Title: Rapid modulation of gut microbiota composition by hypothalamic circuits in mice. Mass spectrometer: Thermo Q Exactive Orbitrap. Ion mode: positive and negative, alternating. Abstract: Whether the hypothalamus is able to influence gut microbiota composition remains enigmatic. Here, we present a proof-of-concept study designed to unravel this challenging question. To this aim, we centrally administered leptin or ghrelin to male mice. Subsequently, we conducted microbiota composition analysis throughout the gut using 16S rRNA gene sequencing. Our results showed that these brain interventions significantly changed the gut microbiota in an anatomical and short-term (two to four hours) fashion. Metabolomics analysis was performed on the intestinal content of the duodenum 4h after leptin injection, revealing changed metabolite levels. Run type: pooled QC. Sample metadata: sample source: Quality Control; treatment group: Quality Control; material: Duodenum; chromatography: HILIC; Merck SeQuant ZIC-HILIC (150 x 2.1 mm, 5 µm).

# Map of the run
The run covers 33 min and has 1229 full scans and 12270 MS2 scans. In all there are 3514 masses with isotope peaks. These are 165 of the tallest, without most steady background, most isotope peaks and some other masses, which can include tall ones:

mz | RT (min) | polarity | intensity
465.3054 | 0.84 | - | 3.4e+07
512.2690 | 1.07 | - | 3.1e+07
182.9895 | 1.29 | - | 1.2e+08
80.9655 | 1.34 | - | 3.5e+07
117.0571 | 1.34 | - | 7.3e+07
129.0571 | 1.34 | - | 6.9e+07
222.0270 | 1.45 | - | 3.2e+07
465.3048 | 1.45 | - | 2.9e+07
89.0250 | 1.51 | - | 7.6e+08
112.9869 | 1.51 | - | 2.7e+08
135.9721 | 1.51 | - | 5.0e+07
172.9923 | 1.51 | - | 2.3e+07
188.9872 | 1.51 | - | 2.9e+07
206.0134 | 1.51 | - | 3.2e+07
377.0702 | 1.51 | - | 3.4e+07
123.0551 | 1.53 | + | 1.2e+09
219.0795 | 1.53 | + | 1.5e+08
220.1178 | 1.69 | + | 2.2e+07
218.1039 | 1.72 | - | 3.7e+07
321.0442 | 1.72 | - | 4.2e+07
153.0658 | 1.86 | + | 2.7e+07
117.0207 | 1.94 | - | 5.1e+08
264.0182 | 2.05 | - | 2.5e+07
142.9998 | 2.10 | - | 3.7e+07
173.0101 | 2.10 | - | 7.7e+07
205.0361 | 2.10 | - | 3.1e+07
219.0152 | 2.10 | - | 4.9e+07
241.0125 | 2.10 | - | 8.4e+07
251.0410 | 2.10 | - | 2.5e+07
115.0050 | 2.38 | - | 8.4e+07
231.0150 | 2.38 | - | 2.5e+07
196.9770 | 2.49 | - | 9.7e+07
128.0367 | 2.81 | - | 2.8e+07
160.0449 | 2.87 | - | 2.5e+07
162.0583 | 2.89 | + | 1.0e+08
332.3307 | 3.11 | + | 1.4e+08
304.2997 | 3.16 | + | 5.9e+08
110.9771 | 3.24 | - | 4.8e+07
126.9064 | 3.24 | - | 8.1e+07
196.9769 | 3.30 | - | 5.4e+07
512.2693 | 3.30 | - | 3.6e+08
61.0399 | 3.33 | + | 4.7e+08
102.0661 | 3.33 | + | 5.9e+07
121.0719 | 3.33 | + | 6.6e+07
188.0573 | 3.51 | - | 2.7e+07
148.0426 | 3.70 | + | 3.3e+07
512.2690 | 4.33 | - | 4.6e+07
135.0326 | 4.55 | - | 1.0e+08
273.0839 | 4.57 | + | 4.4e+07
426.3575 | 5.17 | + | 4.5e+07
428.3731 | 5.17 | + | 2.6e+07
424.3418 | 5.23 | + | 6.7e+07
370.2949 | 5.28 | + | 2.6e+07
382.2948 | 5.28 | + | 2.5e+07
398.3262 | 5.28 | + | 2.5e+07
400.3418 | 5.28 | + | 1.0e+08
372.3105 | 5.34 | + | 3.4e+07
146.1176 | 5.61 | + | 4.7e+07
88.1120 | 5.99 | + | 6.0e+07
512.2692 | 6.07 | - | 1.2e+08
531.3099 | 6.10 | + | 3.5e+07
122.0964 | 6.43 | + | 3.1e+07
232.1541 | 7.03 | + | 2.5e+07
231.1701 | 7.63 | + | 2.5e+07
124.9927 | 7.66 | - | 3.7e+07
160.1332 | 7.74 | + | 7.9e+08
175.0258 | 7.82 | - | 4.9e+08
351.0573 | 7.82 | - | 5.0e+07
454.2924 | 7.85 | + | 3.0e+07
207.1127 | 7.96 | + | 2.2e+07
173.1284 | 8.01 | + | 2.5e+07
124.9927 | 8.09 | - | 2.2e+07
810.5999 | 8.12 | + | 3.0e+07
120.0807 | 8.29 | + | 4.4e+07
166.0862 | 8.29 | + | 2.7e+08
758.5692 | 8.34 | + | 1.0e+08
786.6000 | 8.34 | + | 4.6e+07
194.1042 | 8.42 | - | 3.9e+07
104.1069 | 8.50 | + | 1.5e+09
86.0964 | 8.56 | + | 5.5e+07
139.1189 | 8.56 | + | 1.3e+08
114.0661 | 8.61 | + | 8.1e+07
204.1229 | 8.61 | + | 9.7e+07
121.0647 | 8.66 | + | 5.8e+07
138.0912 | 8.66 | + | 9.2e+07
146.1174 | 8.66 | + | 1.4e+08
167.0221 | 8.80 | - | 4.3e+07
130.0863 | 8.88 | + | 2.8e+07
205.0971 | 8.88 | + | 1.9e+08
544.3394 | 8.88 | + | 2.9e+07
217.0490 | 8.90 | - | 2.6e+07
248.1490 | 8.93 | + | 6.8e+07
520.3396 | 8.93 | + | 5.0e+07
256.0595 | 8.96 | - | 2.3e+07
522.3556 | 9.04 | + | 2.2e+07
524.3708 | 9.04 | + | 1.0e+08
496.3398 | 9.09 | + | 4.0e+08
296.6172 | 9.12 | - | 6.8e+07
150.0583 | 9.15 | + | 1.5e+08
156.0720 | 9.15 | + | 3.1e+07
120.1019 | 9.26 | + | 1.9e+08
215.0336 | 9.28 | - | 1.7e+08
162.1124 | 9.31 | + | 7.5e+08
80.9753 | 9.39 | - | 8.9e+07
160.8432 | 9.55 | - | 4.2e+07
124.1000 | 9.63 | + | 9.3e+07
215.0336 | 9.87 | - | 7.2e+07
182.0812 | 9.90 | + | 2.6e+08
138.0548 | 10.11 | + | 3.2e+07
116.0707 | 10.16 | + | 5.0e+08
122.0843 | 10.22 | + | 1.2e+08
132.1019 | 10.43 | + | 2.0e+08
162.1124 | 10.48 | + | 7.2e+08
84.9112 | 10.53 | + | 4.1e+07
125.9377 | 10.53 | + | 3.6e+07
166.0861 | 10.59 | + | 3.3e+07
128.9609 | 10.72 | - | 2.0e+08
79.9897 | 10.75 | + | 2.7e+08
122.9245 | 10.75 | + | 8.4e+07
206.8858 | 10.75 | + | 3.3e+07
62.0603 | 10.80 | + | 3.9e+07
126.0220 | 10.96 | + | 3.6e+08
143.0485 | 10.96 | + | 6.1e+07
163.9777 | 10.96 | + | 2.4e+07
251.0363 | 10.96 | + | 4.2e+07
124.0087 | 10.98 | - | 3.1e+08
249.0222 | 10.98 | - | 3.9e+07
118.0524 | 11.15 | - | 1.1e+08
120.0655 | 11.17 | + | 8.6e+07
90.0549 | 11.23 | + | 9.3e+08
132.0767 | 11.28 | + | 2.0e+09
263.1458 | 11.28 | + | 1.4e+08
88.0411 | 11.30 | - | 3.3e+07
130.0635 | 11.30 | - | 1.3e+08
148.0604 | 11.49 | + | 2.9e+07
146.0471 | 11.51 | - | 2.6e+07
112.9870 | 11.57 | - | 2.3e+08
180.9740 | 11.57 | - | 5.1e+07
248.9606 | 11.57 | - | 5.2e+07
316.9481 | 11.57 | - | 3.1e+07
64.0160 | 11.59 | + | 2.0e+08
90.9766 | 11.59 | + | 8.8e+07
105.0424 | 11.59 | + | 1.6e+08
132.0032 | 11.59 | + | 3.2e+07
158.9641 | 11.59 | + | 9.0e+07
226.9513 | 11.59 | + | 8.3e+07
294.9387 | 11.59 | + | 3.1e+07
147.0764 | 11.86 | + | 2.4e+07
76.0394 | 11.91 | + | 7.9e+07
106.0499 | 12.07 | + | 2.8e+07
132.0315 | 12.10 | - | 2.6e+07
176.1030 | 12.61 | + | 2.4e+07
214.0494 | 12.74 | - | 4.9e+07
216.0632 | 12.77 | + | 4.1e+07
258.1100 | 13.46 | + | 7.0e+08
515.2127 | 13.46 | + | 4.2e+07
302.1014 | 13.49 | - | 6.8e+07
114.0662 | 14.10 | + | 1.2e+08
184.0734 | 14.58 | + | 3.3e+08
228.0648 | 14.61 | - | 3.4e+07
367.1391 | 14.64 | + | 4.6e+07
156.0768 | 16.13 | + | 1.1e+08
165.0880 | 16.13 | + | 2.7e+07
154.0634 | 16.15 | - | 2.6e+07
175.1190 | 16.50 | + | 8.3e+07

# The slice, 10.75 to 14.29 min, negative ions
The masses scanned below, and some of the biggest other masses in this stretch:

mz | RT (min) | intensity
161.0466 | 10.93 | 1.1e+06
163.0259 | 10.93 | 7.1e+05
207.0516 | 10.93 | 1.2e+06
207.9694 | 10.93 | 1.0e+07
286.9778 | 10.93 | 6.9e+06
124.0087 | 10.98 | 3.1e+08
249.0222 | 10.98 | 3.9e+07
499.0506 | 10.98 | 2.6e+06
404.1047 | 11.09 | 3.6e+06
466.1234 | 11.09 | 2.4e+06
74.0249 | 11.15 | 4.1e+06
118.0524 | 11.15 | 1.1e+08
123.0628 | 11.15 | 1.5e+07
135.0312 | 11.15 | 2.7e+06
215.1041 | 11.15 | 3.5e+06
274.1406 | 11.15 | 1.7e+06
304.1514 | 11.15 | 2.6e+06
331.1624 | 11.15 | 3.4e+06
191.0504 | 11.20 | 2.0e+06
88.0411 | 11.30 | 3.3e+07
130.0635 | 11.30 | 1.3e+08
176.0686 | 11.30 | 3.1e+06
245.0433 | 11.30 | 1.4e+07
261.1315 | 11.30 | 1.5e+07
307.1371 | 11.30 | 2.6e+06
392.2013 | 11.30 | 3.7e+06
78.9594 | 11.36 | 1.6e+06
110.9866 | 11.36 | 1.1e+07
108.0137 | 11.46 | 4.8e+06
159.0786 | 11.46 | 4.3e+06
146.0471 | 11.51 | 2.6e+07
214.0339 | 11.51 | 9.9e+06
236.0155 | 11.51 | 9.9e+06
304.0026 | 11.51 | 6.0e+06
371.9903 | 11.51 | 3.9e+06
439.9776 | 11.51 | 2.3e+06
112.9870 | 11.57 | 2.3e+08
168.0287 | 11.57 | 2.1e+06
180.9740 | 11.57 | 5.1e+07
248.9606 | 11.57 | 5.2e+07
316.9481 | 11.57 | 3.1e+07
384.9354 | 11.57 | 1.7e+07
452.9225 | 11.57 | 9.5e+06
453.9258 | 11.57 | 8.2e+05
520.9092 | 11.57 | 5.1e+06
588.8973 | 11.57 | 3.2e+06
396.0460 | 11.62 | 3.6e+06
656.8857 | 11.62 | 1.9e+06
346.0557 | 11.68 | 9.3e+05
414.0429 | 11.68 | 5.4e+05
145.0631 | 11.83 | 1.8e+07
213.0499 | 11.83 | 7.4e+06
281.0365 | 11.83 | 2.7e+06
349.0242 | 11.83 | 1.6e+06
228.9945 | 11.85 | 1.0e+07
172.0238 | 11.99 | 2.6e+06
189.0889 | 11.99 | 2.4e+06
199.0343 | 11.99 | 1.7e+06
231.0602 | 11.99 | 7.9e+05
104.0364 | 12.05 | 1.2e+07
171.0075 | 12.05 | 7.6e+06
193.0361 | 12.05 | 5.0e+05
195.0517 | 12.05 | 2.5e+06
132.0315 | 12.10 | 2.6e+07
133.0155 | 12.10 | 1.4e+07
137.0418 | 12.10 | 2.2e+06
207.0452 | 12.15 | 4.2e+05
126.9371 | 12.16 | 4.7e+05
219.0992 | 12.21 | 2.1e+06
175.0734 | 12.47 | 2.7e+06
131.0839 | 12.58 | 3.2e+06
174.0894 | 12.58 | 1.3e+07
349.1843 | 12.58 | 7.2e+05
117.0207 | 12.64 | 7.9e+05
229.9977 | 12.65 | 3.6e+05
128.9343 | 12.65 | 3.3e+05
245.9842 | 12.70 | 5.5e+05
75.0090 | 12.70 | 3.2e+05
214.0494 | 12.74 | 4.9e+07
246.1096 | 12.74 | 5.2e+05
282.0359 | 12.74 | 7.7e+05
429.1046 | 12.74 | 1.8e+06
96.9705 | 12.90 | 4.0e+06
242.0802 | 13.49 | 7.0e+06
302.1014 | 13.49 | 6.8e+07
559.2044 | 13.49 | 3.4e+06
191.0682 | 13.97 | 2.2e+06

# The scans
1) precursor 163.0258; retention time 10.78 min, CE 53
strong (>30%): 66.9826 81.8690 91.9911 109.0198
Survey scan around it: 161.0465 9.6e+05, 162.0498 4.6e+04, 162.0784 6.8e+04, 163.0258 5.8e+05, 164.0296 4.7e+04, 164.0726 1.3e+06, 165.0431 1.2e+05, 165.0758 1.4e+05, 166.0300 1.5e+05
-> Tentative composition C6H3N4O2-. A better scan would help confirm this. Much of the strong signal is not assigned to this ion.

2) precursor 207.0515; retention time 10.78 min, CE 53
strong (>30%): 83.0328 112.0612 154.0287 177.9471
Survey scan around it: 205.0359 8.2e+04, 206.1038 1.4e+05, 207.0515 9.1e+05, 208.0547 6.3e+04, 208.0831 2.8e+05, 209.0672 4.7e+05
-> Tentative composition C7H11O7-. A better scan would help confirm this. Much of the strong signal is not assigned to this ion.

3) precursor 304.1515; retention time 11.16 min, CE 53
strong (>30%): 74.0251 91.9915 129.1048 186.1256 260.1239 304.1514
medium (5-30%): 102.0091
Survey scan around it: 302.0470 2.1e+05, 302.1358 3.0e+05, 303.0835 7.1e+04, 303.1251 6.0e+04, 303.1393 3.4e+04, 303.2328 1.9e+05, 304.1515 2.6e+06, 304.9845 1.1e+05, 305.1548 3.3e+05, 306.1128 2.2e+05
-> The ion is C12H22N3O6-.
Peak assignments:
  m/z 74.0251 C2H4NO2-
  m/z 186.1256 C8H16N3O2-
  m/z 304.1514 C12H22N3O6- (precursor)

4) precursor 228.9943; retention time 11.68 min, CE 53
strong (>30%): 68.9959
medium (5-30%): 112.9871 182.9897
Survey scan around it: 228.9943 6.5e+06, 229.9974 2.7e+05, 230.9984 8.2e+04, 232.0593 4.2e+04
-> Tentative composition C4H3F6O4-.
Peak assignments:
  m/z 68.9959 CF3-
  m/z 182.9897 C3HF6O2-

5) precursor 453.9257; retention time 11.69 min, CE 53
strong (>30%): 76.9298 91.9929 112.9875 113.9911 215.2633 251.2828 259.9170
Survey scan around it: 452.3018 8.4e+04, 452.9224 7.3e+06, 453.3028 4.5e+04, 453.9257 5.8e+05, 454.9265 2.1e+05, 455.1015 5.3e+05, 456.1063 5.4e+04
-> Reads as inorganic or metal-containing ion. A better scan would help confirm this.

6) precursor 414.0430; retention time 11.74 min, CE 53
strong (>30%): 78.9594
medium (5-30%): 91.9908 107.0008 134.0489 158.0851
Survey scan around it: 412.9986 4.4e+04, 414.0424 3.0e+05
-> C11H12F3N5O7P-; most likely C11H13F3N5O7P as [M-H]-. No structure assigned.
Peak assignments:
  m/z 78.9594 O3P-
Ranked candidates for C11H13F3N5O7P [M-H]-:
  Nc1ncnc2c1ncn2C1OC(COP(=O)(O)OC(F)(F)F)C(O)C1O (in silico), p=20%
  something else, p=80%

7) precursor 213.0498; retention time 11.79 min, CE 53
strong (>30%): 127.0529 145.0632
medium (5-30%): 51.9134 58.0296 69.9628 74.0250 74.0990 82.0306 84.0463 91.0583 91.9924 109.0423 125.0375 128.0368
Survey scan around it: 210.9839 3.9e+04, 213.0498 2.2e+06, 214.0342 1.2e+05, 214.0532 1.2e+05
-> Tentative composition C6H10N2NaO5-. This ion alone may not settle the call.

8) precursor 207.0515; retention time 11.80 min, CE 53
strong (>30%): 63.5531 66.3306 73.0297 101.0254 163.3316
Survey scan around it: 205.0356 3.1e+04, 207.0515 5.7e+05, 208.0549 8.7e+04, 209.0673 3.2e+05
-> The ion is C7H11O7-. A better scan would help confirm this.
Peak assignments:
  m/z 73.0297 C3H5O2-
  m/z 101.0254 C4H5O3-

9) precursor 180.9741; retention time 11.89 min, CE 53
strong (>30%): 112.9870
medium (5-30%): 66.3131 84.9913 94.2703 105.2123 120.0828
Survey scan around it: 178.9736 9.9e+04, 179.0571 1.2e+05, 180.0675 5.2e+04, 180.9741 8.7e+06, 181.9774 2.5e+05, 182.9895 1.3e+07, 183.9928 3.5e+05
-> Reads as inorganic or metal-containing ion. A better scan would help confirm this.

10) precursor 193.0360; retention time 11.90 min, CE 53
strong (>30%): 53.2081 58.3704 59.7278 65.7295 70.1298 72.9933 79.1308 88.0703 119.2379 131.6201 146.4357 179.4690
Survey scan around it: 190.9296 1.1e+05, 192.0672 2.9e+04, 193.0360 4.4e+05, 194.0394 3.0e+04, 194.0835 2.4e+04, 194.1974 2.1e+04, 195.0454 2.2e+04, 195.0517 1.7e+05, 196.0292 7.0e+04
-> Tentative composition C6H9O7-. A better scan would help confirm this. Much of the strong signal is not assigned to this ion.

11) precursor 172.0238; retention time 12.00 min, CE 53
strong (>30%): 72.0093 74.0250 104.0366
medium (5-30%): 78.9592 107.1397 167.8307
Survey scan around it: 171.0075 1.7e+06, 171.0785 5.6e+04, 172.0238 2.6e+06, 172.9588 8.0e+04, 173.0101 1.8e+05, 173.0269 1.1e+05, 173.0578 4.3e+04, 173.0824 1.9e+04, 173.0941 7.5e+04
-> Small ions: 74.0250 C2H4NO2-, 72.0093 C2H2NO2-. Possible markers: 74.0250 (glycinate).

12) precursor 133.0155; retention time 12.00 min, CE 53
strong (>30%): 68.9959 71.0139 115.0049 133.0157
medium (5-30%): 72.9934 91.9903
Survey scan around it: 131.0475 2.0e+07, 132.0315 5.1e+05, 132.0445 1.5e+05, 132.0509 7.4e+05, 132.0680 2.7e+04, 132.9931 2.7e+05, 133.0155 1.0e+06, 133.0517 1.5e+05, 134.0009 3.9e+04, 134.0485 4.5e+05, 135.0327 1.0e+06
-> Tentative composition C5HN4O-. A better scan would help confirm this.

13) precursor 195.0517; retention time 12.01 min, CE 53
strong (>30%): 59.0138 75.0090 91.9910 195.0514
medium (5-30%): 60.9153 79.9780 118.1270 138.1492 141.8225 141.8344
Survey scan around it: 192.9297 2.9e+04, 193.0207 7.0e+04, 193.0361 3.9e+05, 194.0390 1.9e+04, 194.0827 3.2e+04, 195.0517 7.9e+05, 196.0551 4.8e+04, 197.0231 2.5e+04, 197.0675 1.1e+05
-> Tentative composition C6H11O7-. A better scan would help confirm this.
Peak assignments:
  m/z 59.0138 C2H3O2-
  m/z 75.0090 C2H3O3-
  m/z 195.0514 C6H11O7- (precursor)

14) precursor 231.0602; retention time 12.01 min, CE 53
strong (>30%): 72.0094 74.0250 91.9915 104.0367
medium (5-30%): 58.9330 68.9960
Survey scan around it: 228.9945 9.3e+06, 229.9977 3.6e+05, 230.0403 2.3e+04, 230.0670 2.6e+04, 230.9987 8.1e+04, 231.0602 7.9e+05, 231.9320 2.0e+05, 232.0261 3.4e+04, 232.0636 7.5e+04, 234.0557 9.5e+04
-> Small ions: 74.0250 C2H4NO2-, 72.0094 C2H2NO2-. Possible markers: 74.0250 (glycinate).

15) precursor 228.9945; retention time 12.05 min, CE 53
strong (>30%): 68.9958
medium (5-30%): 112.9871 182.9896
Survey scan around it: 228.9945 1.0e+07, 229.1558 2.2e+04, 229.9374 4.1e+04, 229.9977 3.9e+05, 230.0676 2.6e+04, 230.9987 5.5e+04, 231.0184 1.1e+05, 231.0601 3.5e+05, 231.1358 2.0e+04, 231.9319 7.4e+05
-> Tentative composition C4H3F6O4-.
Peak assignments:
  m/z 68.9958 CF3-
  m/z 182.9896 C3HF6O2-

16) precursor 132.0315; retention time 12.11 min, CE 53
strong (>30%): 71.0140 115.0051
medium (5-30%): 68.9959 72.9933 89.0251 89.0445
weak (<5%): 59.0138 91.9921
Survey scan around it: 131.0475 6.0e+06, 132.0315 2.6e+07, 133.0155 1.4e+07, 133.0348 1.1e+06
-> Mass differences fit NH3 to 115.0051. Small ions: 72.9933 C2HO3-, 71.0140 C3H3O2-.

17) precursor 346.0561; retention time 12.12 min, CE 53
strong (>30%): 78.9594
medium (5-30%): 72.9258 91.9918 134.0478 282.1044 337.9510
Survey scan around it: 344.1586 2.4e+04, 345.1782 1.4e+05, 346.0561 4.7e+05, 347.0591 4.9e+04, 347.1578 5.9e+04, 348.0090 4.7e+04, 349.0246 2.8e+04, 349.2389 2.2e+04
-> C10H13N5O7P-; most likely C10H14N5O7P as [M-H]-. No structure assigned. A better scan would help confirm this.
Peak assignments:
  m/z 78.9594 O3P-
  m/z 134.0478 C5H4N5-
Ranked candidates for C10H14N5O7P [M-H]-:
  adenosine 5'-monophosphate, Nc1ncnc2c1ncn2C1OC(COP(=O)(O)O)C(O)C1O, p=28%
  2'-Deoxyguanosine 5'-monophosphate, Nc1nc(O)c2ncn(C3CC(O)C(COP(=O)(O)O)O3)c2n1, p=11%
  2'-Adenylic acid, Nc1ncnc2c1ncn2C1OC(CO)C(O)C1OP(=O)(O)O, p=11%
  3'-AMP, Nc1ncnc2c1ncn2C1OC(CO)C(OP(=O)(O)O)C1O, p=5%
  something else, p=45%

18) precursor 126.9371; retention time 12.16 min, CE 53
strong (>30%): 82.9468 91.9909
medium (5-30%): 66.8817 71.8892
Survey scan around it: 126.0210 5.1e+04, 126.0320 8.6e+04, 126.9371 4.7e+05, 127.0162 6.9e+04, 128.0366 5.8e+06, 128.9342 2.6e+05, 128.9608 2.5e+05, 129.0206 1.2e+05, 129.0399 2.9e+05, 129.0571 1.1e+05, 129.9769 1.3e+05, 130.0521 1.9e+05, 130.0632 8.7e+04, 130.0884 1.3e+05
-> Reads as inorganic or metal-containing ion.

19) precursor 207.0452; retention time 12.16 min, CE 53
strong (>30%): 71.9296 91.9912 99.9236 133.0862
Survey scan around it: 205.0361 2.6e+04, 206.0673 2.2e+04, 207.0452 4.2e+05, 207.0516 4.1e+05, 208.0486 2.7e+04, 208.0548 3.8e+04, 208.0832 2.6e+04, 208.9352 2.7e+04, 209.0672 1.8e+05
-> Tentative composition C14H7O2-. Much of the strong signal is not assigned to this ion.

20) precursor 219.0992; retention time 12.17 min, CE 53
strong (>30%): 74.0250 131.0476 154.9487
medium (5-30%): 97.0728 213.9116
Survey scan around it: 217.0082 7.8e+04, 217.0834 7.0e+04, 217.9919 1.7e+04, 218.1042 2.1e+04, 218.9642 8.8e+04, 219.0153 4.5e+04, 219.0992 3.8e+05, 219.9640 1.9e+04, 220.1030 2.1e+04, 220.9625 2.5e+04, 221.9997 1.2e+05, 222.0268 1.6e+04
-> Tentative composition C8H15N2O5-. A better scan would help confirm this.

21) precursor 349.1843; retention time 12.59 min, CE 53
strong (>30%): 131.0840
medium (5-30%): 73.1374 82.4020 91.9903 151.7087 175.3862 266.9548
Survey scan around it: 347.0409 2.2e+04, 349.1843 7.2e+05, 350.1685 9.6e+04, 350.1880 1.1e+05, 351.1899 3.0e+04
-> Tentative composition C12H25N6O6-. This ion alone may not settle the call.

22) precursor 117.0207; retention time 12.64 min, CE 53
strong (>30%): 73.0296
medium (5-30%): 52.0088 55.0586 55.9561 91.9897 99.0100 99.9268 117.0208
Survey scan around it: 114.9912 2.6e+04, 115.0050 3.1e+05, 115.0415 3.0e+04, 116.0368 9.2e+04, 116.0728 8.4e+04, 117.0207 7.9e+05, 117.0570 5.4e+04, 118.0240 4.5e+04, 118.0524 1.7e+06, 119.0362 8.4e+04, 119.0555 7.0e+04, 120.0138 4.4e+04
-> Tentative composition C5HN4-. This ion alone may not settle the call.

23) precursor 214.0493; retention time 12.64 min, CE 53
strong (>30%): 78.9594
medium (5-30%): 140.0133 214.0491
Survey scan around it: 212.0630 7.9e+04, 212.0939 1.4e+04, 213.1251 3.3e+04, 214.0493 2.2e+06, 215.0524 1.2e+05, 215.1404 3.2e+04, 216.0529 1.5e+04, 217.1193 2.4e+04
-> Likely glycerol-3-phosphoethanolamine, NCCOP(=O)(O)OCC(O)CO (C5H14NO6P, [M-H]-).
Peak assignments:
  m/z 78.9594 O3P- metaphosphate
  m/z 214.0491 C5H13NO6P- (precursor)
Ranked candidates for C5H14NO6P [M-H]-:
  glycerol-3-phosphoethanolamine, NCCOP(=O)(O)OCC(O)CO, p=77%
  NCCOP(=O)(O)OC(CO)CO (in silico), p=3%
  something else, p=20%

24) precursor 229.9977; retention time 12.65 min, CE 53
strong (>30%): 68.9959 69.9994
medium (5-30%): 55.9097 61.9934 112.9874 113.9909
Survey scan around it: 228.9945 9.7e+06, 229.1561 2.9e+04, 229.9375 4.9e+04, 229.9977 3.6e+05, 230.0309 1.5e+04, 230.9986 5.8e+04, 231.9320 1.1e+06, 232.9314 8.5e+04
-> Tentative composition C4H3F6O4-. The selected precursor is its M+1 isotope peak.

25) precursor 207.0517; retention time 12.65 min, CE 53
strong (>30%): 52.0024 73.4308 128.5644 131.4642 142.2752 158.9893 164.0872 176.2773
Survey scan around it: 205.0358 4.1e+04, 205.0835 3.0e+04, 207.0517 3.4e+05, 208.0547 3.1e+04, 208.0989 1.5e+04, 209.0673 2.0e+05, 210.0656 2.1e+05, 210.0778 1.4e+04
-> Tentative composition C7H11O7-. A better scan would help confirm this. Much of the strong signal is not assigned to this ion.

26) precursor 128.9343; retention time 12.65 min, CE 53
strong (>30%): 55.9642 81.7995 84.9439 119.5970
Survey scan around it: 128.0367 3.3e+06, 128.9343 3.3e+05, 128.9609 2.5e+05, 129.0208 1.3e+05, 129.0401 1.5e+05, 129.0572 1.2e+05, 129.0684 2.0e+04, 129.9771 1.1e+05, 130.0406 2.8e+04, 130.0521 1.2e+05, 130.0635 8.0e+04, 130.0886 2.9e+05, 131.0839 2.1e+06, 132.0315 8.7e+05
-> Reads as inorganic or metal-containing ion. A better scan would help confirm this. The spectrum may be mixed.

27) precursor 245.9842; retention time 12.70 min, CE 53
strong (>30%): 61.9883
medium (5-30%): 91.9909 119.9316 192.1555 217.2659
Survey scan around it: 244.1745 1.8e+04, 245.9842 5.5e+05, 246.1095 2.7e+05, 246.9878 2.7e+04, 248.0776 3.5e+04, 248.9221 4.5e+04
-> Tentative formulas, best first: C4H9NO7PS-, score 0.56.

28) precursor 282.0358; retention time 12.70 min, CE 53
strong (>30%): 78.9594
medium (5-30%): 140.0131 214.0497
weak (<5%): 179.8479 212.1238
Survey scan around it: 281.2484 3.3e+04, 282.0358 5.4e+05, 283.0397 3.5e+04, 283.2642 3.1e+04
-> Elutes with scan 23, and the two masses fit one molecule, C5H14NO6P, as [M-H]- there and [M-H+HCOONa]- here. Tentatively glycerol-3-phosphoethanolamine, NCCOP(=O)(O)OCC(O)CO (C5H14NO6P, [M-H+HCOONa]-). This ion alone may not settle the call.
Peak assignments:
  m/z 78.9594 O3P-
  m/z 214.0497 C5H13NO6P-

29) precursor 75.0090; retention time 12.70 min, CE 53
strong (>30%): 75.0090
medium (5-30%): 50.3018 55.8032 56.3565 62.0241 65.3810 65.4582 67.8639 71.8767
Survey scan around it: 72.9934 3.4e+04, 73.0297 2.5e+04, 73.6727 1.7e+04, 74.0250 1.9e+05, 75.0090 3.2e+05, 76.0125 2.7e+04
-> Tentative composition C2H3O3-. Possibly formed in the source. Much of the strong signal is not assigned to this ion.

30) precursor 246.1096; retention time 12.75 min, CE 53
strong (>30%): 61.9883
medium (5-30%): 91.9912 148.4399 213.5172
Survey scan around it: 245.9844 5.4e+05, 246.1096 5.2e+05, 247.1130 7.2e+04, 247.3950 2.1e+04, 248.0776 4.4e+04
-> The ion is C9H16N3O5-. A better scan would help confirm this. The spectrum may be mixed.

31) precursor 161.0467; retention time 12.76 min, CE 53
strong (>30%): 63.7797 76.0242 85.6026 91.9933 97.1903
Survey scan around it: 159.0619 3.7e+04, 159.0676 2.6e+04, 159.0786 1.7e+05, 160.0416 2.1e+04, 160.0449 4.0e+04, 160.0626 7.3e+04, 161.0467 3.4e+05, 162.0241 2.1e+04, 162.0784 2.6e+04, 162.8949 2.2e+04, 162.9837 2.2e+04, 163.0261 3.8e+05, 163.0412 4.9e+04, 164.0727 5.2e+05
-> Tentative composition C7H5N4O-. This ion alone may not settle the call. Much of the strong signal is not assigned to this ion.

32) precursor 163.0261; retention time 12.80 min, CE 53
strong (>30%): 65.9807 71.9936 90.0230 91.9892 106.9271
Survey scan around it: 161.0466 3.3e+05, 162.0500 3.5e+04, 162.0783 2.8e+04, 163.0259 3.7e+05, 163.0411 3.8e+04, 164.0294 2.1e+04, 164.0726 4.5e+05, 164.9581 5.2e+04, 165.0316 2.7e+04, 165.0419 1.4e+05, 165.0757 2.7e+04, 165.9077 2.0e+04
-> Tentative composition C6H3N4O2-. Much of the strong signal is not assigned to this ion.

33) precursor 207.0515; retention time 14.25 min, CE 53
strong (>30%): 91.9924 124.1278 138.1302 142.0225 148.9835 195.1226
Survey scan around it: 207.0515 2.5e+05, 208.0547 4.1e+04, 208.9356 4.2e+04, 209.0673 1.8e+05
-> Tentative composition C7H11O7-. A better scan would help confirm this. Much of the strong signal is not assigned to this ion.

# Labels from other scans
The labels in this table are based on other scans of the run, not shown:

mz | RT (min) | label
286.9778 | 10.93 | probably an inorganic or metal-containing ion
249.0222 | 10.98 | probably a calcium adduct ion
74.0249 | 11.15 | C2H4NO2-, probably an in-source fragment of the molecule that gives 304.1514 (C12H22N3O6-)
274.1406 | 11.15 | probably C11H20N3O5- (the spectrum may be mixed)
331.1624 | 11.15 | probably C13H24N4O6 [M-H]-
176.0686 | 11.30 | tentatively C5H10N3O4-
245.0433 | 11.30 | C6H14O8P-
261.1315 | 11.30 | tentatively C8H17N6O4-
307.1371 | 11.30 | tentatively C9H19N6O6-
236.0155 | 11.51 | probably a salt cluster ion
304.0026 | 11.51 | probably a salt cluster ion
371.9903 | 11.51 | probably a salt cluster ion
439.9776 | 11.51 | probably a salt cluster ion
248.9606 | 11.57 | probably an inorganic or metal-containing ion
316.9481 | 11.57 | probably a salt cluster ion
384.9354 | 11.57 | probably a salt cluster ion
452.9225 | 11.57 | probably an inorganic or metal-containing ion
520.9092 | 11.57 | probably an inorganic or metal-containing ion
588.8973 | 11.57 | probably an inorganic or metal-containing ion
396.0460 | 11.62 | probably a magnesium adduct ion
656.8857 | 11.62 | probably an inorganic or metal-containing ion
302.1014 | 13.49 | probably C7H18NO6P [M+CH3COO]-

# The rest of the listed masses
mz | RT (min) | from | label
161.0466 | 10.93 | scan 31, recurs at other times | tentatively C7H5N4O- (the spectrum may be mixed) (perhaps background, or a peak's tail)
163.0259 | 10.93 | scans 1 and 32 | tentatively C6H3N4O2- (the spectrum may be mixed)
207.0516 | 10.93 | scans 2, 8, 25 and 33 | tentatively C7H11O7- (the spectrum may be mixed)
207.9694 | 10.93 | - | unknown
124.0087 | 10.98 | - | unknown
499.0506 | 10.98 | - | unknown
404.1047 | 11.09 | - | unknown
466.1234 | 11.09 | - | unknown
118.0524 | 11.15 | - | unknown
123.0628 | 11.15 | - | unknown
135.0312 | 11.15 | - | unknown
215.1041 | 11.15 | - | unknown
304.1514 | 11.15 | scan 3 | C12H22N3O6-
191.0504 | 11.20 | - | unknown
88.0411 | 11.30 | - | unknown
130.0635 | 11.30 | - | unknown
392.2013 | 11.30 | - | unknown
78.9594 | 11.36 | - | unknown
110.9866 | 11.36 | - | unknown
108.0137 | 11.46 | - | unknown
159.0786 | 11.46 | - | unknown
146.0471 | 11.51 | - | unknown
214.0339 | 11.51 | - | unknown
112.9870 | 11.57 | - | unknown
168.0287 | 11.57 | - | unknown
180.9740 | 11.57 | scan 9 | probably an inorganic or metal-containing ion
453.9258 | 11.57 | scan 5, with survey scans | probably an isotope peak of 452.9225
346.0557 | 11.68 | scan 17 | probably C10H14N5O7P [M-H]-
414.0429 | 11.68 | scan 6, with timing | probably C11H13F3N5O7P [M-H]-, though it may just be [M-H+HCOONa]- of the molecule that gives 346.0557 (C10H14N5O7P)
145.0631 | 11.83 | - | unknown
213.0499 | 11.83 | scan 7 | tentatively C6H10N2NaO5-
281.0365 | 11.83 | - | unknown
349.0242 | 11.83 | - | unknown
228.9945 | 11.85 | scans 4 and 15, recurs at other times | tentatively C4H3F6O4- (perhaps background, or a peak's tail)
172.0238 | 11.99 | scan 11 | unknown
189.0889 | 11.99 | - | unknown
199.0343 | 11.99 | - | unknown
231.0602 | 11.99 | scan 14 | unknown
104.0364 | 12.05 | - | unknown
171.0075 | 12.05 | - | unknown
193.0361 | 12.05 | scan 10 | tentatively C6H9O7- (the spectrum may be mixed)
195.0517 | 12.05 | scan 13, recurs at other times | tentatively C6H11O7- (perhaps background, or a peak's tail)
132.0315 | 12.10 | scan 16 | unknown
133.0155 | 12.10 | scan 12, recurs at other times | tentatively C5HN4O- (perhaps background, or a peak's tail)
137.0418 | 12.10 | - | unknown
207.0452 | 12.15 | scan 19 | tentatively C14H7O2- (the spectrum may be mixed)
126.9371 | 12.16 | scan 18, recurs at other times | probably an inorganic or metal-containing ion (perhaps background, or a peak's tail)
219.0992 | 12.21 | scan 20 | tentatively C8H15N2O5-
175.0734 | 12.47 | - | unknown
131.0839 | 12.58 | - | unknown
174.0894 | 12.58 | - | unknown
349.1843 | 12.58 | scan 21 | tentatively C12H25N6O6-
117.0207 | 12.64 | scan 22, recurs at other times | tentatively C5HN4- (perhaps background, or a peak's tail)
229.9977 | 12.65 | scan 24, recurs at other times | perhaps an isotope peak of C4H3F6O4- (perhaps background, or a peak's tail)
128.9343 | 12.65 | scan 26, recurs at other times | probably an inorganic or metal-containing ion (perhaps background, or a peak's tail)
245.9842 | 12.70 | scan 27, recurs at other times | unknown (perhaps background, or a peak's tail)
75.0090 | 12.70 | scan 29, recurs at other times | tentatively C2H3O3- (the spectrum may be mixed) (perhaps background, or a peak's tail)
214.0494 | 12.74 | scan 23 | likely glycerol-3-phosphoethanolamine, C5H14NO6P [M-H]-
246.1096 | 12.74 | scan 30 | probably C9H16N3O5- (the spectrum may be mixed)
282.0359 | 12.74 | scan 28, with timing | probably [M-H+HCOONa]- of the molecule that gives 214.0494 (likely glycerol-3-phosphoethanolamine)
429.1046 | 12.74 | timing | probably [2M-H]- of the molecule that gives 214.0494 (likely glycerol-3-phosphoethanolamine)
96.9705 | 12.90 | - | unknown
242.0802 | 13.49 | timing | probably [M-H]- of the molecule that gives 302.1014 (C7H18NO6P)
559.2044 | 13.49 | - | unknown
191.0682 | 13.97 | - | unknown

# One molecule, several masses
- At 12.74 min, 3 masses probably come from one molecule, likely glycerol-3-phosphoethanolamine (C5H14NO6P): 214.0494 [M-H]-, 282.0359 [M-H+HCOONa]- and 429.1046 [2M-H]-.
- At 13.49 min, 2 masses probably come from one molecule, C7H18NO6P: 302.1014 [M+CH3COO]- and 242.0802 [M-H]-.